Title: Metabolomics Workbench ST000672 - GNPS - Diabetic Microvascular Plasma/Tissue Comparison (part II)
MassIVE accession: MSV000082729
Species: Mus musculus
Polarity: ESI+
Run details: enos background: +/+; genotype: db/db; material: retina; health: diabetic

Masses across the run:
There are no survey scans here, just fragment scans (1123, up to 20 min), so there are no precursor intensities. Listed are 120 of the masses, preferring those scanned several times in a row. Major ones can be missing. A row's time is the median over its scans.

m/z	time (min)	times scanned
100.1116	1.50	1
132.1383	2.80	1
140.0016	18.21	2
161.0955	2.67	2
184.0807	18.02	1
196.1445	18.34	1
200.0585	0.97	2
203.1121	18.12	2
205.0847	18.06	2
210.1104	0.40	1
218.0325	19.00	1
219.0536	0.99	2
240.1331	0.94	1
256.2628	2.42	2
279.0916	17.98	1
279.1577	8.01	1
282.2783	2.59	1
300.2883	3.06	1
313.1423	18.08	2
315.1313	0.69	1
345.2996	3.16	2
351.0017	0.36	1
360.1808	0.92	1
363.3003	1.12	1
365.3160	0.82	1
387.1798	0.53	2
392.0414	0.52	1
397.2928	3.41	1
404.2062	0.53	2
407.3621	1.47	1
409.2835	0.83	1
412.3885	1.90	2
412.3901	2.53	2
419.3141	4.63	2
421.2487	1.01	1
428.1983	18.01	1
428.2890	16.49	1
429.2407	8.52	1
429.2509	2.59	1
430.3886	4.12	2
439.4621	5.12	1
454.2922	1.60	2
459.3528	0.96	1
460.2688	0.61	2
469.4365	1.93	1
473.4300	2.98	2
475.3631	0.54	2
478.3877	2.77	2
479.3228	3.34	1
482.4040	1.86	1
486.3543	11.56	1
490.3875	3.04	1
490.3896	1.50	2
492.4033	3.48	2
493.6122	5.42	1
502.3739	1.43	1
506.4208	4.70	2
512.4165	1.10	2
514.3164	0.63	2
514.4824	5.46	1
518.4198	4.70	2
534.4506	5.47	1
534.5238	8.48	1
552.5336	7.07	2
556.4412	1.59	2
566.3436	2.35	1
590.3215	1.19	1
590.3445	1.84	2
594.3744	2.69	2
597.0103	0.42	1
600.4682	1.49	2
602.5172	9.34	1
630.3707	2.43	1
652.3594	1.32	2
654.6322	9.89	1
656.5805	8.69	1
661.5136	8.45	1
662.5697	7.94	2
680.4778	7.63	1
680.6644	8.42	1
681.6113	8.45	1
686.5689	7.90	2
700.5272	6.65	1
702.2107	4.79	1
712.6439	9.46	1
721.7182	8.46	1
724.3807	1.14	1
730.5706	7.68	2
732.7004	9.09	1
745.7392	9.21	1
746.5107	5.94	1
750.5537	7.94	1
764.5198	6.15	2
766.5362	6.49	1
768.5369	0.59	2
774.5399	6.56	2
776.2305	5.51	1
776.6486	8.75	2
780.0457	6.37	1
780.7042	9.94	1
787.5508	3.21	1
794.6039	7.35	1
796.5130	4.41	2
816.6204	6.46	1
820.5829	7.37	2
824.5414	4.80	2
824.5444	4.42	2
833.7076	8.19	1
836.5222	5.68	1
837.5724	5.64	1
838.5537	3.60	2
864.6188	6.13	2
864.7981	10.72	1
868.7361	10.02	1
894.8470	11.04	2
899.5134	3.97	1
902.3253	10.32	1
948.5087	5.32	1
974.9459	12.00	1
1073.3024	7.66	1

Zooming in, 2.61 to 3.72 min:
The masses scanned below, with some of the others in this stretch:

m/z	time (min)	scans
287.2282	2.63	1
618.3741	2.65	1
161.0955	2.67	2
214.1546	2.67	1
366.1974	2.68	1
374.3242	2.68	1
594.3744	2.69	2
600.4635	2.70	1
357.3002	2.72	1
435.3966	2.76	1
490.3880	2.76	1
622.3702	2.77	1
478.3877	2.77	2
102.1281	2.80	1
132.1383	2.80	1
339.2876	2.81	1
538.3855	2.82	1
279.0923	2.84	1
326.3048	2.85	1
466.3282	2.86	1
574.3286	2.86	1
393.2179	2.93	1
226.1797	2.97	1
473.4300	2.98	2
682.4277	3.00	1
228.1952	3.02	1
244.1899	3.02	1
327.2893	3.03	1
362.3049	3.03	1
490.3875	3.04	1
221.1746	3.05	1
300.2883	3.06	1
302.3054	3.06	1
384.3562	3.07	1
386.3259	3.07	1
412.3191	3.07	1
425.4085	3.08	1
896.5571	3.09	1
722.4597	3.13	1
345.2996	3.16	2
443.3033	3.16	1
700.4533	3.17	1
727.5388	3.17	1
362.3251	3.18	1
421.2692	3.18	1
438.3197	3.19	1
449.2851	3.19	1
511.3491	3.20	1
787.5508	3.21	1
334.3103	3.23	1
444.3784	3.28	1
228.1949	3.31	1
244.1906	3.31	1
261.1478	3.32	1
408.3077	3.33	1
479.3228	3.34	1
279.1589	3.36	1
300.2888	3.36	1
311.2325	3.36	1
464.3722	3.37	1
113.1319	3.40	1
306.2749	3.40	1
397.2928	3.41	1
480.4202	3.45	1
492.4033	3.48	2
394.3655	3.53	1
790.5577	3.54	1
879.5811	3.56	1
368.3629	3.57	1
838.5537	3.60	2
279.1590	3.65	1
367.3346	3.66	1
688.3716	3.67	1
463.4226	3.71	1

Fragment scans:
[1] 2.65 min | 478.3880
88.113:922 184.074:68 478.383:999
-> By mass alone: 88.113 C5H14N+. Ranked ion formulas (unconfirmed): C29H52NO4+ 0.65. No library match.

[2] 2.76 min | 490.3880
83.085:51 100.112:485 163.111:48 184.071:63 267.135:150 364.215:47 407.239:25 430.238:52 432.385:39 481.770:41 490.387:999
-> Ion formula probably C30H52NO4+. Confidence 0.68.
Peak formulas, by exact mass:
- 83.085 C6H11+
- 100.112 C6H14N+
- 163.111 C11H15O+
- 432.385 C28H50NO2+ (C2H2O2 lost)
- 490.387 precursor

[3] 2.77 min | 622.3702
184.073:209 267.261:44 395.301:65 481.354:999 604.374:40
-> Ion formula C30H57NO10P+; adduct and structure open. Confidence 0.99.
Peak formulas, by exact mass:
- 184.073 C5H15NO4P+
- 395.301 C20H43O7+
- 481.354 C28H49O6+ (C2H8NO4P lost)

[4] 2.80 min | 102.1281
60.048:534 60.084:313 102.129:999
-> Ion formula probably C6H16N+.

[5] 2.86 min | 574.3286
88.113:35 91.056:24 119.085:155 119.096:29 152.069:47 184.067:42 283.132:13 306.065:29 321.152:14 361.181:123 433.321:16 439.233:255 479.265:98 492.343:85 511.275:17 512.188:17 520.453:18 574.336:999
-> By mass alone: 119.085 C9H11+, 88.113 C5H14N+. No formula scored well. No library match.

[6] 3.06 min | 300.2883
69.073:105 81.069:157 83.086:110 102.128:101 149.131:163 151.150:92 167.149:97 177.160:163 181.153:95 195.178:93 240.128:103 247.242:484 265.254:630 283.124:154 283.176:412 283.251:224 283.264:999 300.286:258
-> Ion formula C18H38NO2+; adduct and structure open. Confidence 1.00.
Peak formulas, by exact mass:
- 81.069 C6H9+
- 83.086 C6H11+
- 149.131 C11H17+
- 247.242 C18H31+ (2 H2O + NH3 lost)
- 265.254 C18H33O+ (H2O + NH3 lost)
- 283.264 C18H35O2+ (NH3 lost)
- 300.286 precursor

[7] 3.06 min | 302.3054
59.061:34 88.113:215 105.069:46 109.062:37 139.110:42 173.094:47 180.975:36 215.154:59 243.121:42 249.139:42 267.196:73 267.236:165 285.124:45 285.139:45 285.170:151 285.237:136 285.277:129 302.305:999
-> Ion formula probably C18H40NO2+.

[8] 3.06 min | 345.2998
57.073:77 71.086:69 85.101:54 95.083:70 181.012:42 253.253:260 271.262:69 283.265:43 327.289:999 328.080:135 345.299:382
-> A weak lead: MG 17:0, C20H40O4, [M+H]+. Confidence 0.62.
Peak formulas, by exact mass:
- 71.086 C5H11+
- 85.101 C6H13+
- 253.253 C17H33O+ (C3H8O3 lost)
- 271.262 C17H35O2+ (C3H6O2 lost)
- 283.265 C18H35O2+ (C2H6O2 lost)
- 327.289 C20H39O3+ (H2O lost)
- 345.299 precursor

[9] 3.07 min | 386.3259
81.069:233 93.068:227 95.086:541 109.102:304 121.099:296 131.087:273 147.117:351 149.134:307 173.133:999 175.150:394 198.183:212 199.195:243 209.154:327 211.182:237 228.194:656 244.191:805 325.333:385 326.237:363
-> Ion formula probably C22H44NO4+. This scan alone may not settle the call.

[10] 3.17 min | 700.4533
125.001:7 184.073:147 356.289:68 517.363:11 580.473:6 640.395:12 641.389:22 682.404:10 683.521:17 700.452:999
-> Ion formula probably C37H67NO9P+. Confidence 0.81. Likely class: Glycerophospholipids.
Peak formulas, by exact mass:
- 125.001 C2H6O4P+
- 184.073 C5H15NO4P+
- 517.363 C28H54O6P+ (C9H13NO3 lost)
- 640.395 C34H59NO8P+ (C3H8O lost)
- 700.452 precursor

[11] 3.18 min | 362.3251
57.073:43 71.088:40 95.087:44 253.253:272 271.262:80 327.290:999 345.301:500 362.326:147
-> Comes out with scan 8, and the two masses fit one molecule, C20H40O4, as [M+H]+ there and [M+NH4]+ here. Likely the lipid MG 17:0 (C20H40O4, [M+NH4]+). Confidence 0.83.
Peak formulas, by exact mass:
- 253.253 C17H33O+
- 271.262 C17H35O2+ (C3H9NO2 lost)
- 327.290 C20H39O3+ (H2O + NH3 lost)
- 345.301 C20H41O4+ (NH3 lost)
- 362.326 precursor

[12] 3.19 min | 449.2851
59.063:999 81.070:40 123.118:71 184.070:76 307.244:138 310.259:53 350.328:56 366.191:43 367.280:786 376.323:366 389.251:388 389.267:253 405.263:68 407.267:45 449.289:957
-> Neutral losses: C2H4O2 to 389.267. By mass alone: 123.118 C9H15+. No formula scored well. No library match.

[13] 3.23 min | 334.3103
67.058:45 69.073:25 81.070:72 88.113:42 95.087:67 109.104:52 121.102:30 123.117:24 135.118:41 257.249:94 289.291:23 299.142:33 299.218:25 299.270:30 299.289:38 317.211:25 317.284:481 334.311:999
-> Ion formula C22H40NO+; adduct and structure open. This scan alone may not settle the call. Confidence 0.91.
Peak formulas, by exact mass:
- 81.070 C6H9+
- 95.087 C7H11+
- 121.102 C9H13+
- 123.117 C9H15+
- 135.118 C10H15+ (C12H25NO lost)
- 317.284 C22H37O+ (NH3 lost)
- 334.311 precursor

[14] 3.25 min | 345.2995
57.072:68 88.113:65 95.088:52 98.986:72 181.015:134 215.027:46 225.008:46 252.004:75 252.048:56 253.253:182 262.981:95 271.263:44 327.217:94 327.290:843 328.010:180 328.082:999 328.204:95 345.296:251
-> Elutes with scan 11, and the two masses fit one molecule, C20H40O4, as [M+NH4]+ there and [M+H]+ here. The ion is then C20H41O4+.

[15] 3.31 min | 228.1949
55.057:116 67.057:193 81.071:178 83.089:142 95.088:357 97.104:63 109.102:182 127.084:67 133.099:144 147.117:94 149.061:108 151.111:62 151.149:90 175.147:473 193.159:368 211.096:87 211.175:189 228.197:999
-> Ion formula C13H26NO2+; adduct and structure open.

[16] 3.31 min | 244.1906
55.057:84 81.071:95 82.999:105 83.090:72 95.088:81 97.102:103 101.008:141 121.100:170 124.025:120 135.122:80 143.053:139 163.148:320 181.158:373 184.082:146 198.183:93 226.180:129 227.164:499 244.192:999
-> Ion formula probably C13H26NO3+. This scan alone may not settle the call.

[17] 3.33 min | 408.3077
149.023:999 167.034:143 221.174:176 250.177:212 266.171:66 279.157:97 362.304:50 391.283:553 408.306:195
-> Ion C24H42NO4+, likely [M+NH4]+ of C24H38O4; structure open. Confidence 0.87.
Peak formulas, by exact mass:
- 149.023 C8H5O3+
- 167.034 C8H7O4+
- 221.174 C11H25O4+ (C13H17N lost)
- 279.157 C16H23O4+ (C8H19N lost)
- 362.304 C23H40NO2+ (CH2O2 lost)
- 391.283 C24H39O4+ (NH3 lost)
- 408.306 precursor

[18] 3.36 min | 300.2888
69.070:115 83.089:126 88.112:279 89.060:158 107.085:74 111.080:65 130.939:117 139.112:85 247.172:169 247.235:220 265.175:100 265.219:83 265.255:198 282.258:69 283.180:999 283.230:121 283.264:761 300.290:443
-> Ion C18H38NO2+, likely [M+H]+ of C18H37NO2; structure open.

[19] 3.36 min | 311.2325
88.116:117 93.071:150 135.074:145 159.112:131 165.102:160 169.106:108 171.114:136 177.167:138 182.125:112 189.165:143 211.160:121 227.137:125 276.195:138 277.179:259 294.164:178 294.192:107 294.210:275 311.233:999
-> Neutral losses: H2O + NH3 to 276.195. No formula scored well. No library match.

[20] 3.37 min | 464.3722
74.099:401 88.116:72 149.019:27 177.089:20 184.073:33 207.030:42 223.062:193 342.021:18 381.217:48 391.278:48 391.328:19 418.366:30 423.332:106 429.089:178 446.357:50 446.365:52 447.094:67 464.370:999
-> Ion formula probably C28H50NO4+. This scan alone may not settle the call.

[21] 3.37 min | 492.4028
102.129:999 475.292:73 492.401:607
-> Ion formula probably C30H54NO4+. This scan alone may not settle the call. Confidence 0.79.

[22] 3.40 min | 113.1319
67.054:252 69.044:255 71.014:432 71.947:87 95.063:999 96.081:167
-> No formula scored well. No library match.

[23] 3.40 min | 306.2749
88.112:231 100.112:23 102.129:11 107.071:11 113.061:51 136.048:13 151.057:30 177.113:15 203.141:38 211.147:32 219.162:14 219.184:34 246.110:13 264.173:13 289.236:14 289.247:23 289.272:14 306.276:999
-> By mass alone: 100.112 C6H14N+, 88.112 C5H14N+. Ranked ion formulas (unconfirmed): C15H36N3O3+ 0.19. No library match.

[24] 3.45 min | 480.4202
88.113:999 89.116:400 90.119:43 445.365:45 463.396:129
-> Neutral losses: NH3 to 463.396. By mass alone: 88.113 C5H14N+. No formula scored well. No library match.

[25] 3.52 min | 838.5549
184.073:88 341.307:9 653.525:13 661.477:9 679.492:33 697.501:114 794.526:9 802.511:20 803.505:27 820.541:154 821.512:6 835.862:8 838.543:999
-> Ion formula probably C46H81NO10P+. This scan alone may not settle the call. Confidence 0.76.
Peak formulas, by exact mass:
- 184.073 C5H15NO4P+
- 653.525 C39H74O5P+ (C7H7NO5 lost)
- 802.511 C46H75O9P+•

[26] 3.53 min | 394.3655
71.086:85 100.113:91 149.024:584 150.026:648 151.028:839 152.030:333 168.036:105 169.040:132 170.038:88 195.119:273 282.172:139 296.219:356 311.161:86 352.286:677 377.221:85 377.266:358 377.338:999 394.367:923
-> Neutral losses: NH3 to 377.338. By mass alone: 100.113 C6H14N+, 71.086 C5H11+. No formula scored well. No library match.

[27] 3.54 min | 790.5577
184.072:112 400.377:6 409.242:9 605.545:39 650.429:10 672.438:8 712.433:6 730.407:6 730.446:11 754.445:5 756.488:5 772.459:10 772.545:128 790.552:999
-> PS 36:1, C42H80NO10P, [M+H]+; phosphatidylserine by its class-specific fragments. Only the total of carbons and double bonds is known.
Peak formulas, by exact mass:
- 400.377 C24H50NO3+
- 772.545 C42H79NO9P+ (H2O lost)
- 790.552 precursor

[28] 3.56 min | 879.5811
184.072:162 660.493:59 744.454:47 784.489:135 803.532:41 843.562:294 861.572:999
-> Neutral losses: H2O to 861.572, 2 H2O to 843.562. No formula scored well. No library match.

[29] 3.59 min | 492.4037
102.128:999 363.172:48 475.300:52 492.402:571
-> Ion formula probably C30H54NO4+. This scan alone may not settle the call. Confidence 0.76.

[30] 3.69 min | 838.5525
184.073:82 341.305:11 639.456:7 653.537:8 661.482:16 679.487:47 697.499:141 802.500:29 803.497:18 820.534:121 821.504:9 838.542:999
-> Ion formula probably C46H81NO10P+. This scan alone may not settle the call. Confidence 0.86.
Peak formulas, by exact mass:
- 184.073 C5H15NO4P+
- 341.305 C21H41O3+
- 639.456 C33H68O9P+ (C13H13NO lost)

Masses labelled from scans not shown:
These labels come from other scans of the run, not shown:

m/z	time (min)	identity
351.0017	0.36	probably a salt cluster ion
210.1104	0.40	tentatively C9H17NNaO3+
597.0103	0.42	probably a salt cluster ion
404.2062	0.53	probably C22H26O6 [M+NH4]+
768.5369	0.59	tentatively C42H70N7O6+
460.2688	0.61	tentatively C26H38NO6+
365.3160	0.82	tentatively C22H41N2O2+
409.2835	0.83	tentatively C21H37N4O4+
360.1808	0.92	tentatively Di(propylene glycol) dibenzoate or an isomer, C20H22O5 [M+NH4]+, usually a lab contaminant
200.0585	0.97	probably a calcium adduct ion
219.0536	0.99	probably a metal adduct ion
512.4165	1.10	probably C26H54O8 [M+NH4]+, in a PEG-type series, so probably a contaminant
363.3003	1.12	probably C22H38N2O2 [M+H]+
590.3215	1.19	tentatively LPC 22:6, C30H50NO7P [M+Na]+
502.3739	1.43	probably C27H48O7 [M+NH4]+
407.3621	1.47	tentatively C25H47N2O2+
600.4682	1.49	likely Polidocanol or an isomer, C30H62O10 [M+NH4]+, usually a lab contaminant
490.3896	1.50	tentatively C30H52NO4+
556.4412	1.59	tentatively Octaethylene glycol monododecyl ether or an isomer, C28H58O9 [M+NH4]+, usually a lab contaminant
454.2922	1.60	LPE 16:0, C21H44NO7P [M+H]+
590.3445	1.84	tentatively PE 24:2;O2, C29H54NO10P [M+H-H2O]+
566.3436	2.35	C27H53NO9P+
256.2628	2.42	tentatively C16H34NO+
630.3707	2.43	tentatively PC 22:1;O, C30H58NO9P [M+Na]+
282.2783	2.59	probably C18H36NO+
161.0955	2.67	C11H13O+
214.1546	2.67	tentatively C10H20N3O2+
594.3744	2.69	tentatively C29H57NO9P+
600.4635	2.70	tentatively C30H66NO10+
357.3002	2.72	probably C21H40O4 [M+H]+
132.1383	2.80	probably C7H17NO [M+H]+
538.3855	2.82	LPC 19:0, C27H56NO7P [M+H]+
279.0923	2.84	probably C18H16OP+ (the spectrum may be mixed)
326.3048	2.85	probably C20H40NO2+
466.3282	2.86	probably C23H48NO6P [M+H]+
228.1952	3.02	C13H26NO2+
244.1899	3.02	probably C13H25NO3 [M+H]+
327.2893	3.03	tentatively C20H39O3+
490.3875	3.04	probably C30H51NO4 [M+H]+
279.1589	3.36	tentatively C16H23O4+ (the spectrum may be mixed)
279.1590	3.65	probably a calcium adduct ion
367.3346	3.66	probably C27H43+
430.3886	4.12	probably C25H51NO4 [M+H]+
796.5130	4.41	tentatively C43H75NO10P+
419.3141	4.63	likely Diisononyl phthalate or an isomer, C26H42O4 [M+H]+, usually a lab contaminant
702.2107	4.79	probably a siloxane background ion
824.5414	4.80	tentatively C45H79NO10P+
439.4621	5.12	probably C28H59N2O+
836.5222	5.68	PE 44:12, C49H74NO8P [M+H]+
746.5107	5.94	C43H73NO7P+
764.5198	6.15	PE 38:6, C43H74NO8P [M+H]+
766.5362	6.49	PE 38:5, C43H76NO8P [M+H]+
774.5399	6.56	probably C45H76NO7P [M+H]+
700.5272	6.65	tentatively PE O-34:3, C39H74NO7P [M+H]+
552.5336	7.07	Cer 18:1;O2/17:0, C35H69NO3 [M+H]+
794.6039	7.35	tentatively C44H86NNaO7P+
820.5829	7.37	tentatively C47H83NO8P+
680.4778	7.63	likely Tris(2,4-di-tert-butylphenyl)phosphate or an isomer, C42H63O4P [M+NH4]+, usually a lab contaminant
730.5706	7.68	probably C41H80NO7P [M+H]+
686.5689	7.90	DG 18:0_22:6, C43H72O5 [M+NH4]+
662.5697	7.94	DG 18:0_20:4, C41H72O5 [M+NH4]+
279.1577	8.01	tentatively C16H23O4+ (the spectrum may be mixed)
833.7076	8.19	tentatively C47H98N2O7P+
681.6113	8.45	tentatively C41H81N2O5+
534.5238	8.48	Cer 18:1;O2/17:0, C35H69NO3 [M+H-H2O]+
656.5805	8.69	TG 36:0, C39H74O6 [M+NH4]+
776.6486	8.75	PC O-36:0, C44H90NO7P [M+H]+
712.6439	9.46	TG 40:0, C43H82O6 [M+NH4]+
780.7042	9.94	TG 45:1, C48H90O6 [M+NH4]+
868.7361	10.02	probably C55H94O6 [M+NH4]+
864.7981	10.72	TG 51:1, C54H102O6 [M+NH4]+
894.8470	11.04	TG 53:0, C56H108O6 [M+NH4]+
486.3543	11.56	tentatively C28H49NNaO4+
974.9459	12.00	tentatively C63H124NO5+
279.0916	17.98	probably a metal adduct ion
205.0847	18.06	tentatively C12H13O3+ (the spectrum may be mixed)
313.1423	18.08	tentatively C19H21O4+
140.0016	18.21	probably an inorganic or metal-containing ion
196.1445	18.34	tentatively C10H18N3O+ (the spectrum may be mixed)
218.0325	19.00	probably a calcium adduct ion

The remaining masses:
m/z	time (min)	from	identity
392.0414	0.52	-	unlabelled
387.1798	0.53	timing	probably [M+H]+ of the molecule that gives 404.2062 (C22H26O6)
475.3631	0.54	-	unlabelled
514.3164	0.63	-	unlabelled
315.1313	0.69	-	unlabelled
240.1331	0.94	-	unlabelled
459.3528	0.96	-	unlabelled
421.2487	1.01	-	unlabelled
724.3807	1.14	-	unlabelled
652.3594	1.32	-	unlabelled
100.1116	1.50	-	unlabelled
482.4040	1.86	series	probably a PEG-type polymer or detergent, one of a series with steps of C2H4O
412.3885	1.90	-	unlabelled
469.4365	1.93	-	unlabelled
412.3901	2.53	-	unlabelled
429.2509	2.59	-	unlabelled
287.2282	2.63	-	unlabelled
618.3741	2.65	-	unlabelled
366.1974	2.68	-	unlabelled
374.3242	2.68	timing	probably [M+NH4]+ of the molecule that gives 357.3002 (C21H40O4)
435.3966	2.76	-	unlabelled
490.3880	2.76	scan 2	tentatively C30H52NO4+
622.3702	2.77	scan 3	C30H57NO10P+
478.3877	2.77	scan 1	unlabelled
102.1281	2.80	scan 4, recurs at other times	tentatively C6H16N+ (perhaps background, or a peak's tail)
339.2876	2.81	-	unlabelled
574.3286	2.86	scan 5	unlabelled
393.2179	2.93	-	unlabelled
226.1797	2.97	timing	probably [M+H-H2O]+ of the molecule that gives 244.1899 (C13H25NO3)
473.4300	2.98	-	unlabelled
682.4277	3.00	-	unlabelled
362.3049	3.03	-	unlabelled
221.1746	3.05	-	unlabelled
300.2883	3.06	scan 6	C18H38NO2+
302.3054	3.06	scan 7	tentatively C18H40NO2+
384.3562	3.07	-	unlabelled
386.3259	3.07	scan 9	tentatively C22H44NO4+
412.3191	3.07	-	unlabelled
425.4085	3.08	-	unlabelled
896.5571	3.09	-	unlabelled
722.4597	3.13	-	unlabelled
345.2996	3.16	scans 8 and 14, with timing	probably [M+H]+ of the molecule that gives 362.3251 (likely MG 17:0)
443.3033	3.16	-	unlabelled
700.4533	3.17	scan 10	tentatively C37H67NO9P+
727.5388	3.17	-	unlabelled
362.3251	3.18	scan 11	likely MG 17:0, C20H40O4 [M+NH4]+
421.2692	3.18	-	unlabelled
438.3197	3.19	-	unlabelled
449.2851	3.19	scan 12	unlabelled
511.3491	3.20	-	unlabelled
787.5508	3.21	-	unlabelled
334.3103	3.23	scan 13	probably C22H40NO+
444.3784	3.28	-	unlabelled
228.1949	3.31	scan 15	probably C13H26NO2+
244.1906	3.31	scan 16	tentatively C13H26NO3+
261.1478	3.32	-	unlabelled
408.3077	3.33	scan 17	probably C24H38O4 [M+NH4]+
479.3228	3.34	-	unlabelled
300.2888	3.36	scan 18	probably C18H37NO2 [M+H]+
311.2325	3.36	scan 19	unlabelled
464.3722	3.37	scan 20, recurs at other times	tentatively C28H50NO4+ (perhaps background, or a peak's tail)
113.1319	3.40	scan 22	unlabelled
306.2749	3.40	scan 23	unlabelled
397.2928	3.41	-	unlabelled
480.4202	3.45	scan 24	unlabelled
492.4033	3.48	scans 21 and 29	tentatively C30H54NO4+
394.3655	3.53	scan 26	unlabelled
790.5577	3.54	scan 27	PS 36:1, C42H80NO10P [M+H]+
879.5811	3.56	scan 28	unlabelled
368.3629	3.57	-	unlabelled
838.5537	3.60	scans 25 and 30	tentatively C46H81NO10P+
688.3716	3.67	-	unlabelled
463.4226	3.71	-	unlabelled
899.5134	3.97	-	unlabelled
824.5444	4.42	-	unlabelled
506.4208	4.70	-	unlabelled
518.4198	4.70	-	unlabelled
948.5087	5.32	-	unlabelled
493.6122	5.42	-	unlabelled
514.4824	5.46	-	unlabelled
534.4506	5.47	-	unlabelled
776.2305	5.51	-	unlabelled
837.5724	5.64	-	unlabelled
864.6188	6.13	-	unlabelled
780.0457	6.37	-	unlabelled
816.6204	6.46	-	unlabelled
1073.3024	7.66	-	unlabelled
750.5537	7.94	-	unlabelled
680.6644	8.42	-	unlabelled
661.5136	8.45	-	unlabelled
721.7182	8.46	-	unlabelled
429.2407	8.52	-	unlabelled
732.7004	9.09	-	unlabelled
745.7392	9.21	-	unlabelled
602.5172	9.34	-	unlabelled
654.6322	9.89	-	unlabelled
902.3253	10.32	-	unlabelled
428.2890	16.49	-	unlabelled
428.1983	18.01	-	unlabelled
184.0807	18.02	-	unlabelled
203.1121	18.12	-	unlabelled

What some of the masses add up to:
- At 0.53 min, 2 masses probably come from one molecule, C22H26O6: 404.2062 [M+NH4]+ and 387.1798 [M+H]+.
- At 2.72 min, 2 masses probably come from one molecule, C21H40O4: 357.3002 [M+H]+ and 374.3242 [M+NH4]+.
- At 3.02 min, 2 masses probably come from one molecule, C13H25NO3: 244.1899 [M+H]+ and 226.1797 [M+H-H2O]+.
- At 3.18 min, 2 masses probably come from one molecule, likely MG 17:0 (C20H40O4): 362.3251 [M+NH4]+ and 345.2996 [M+H]+.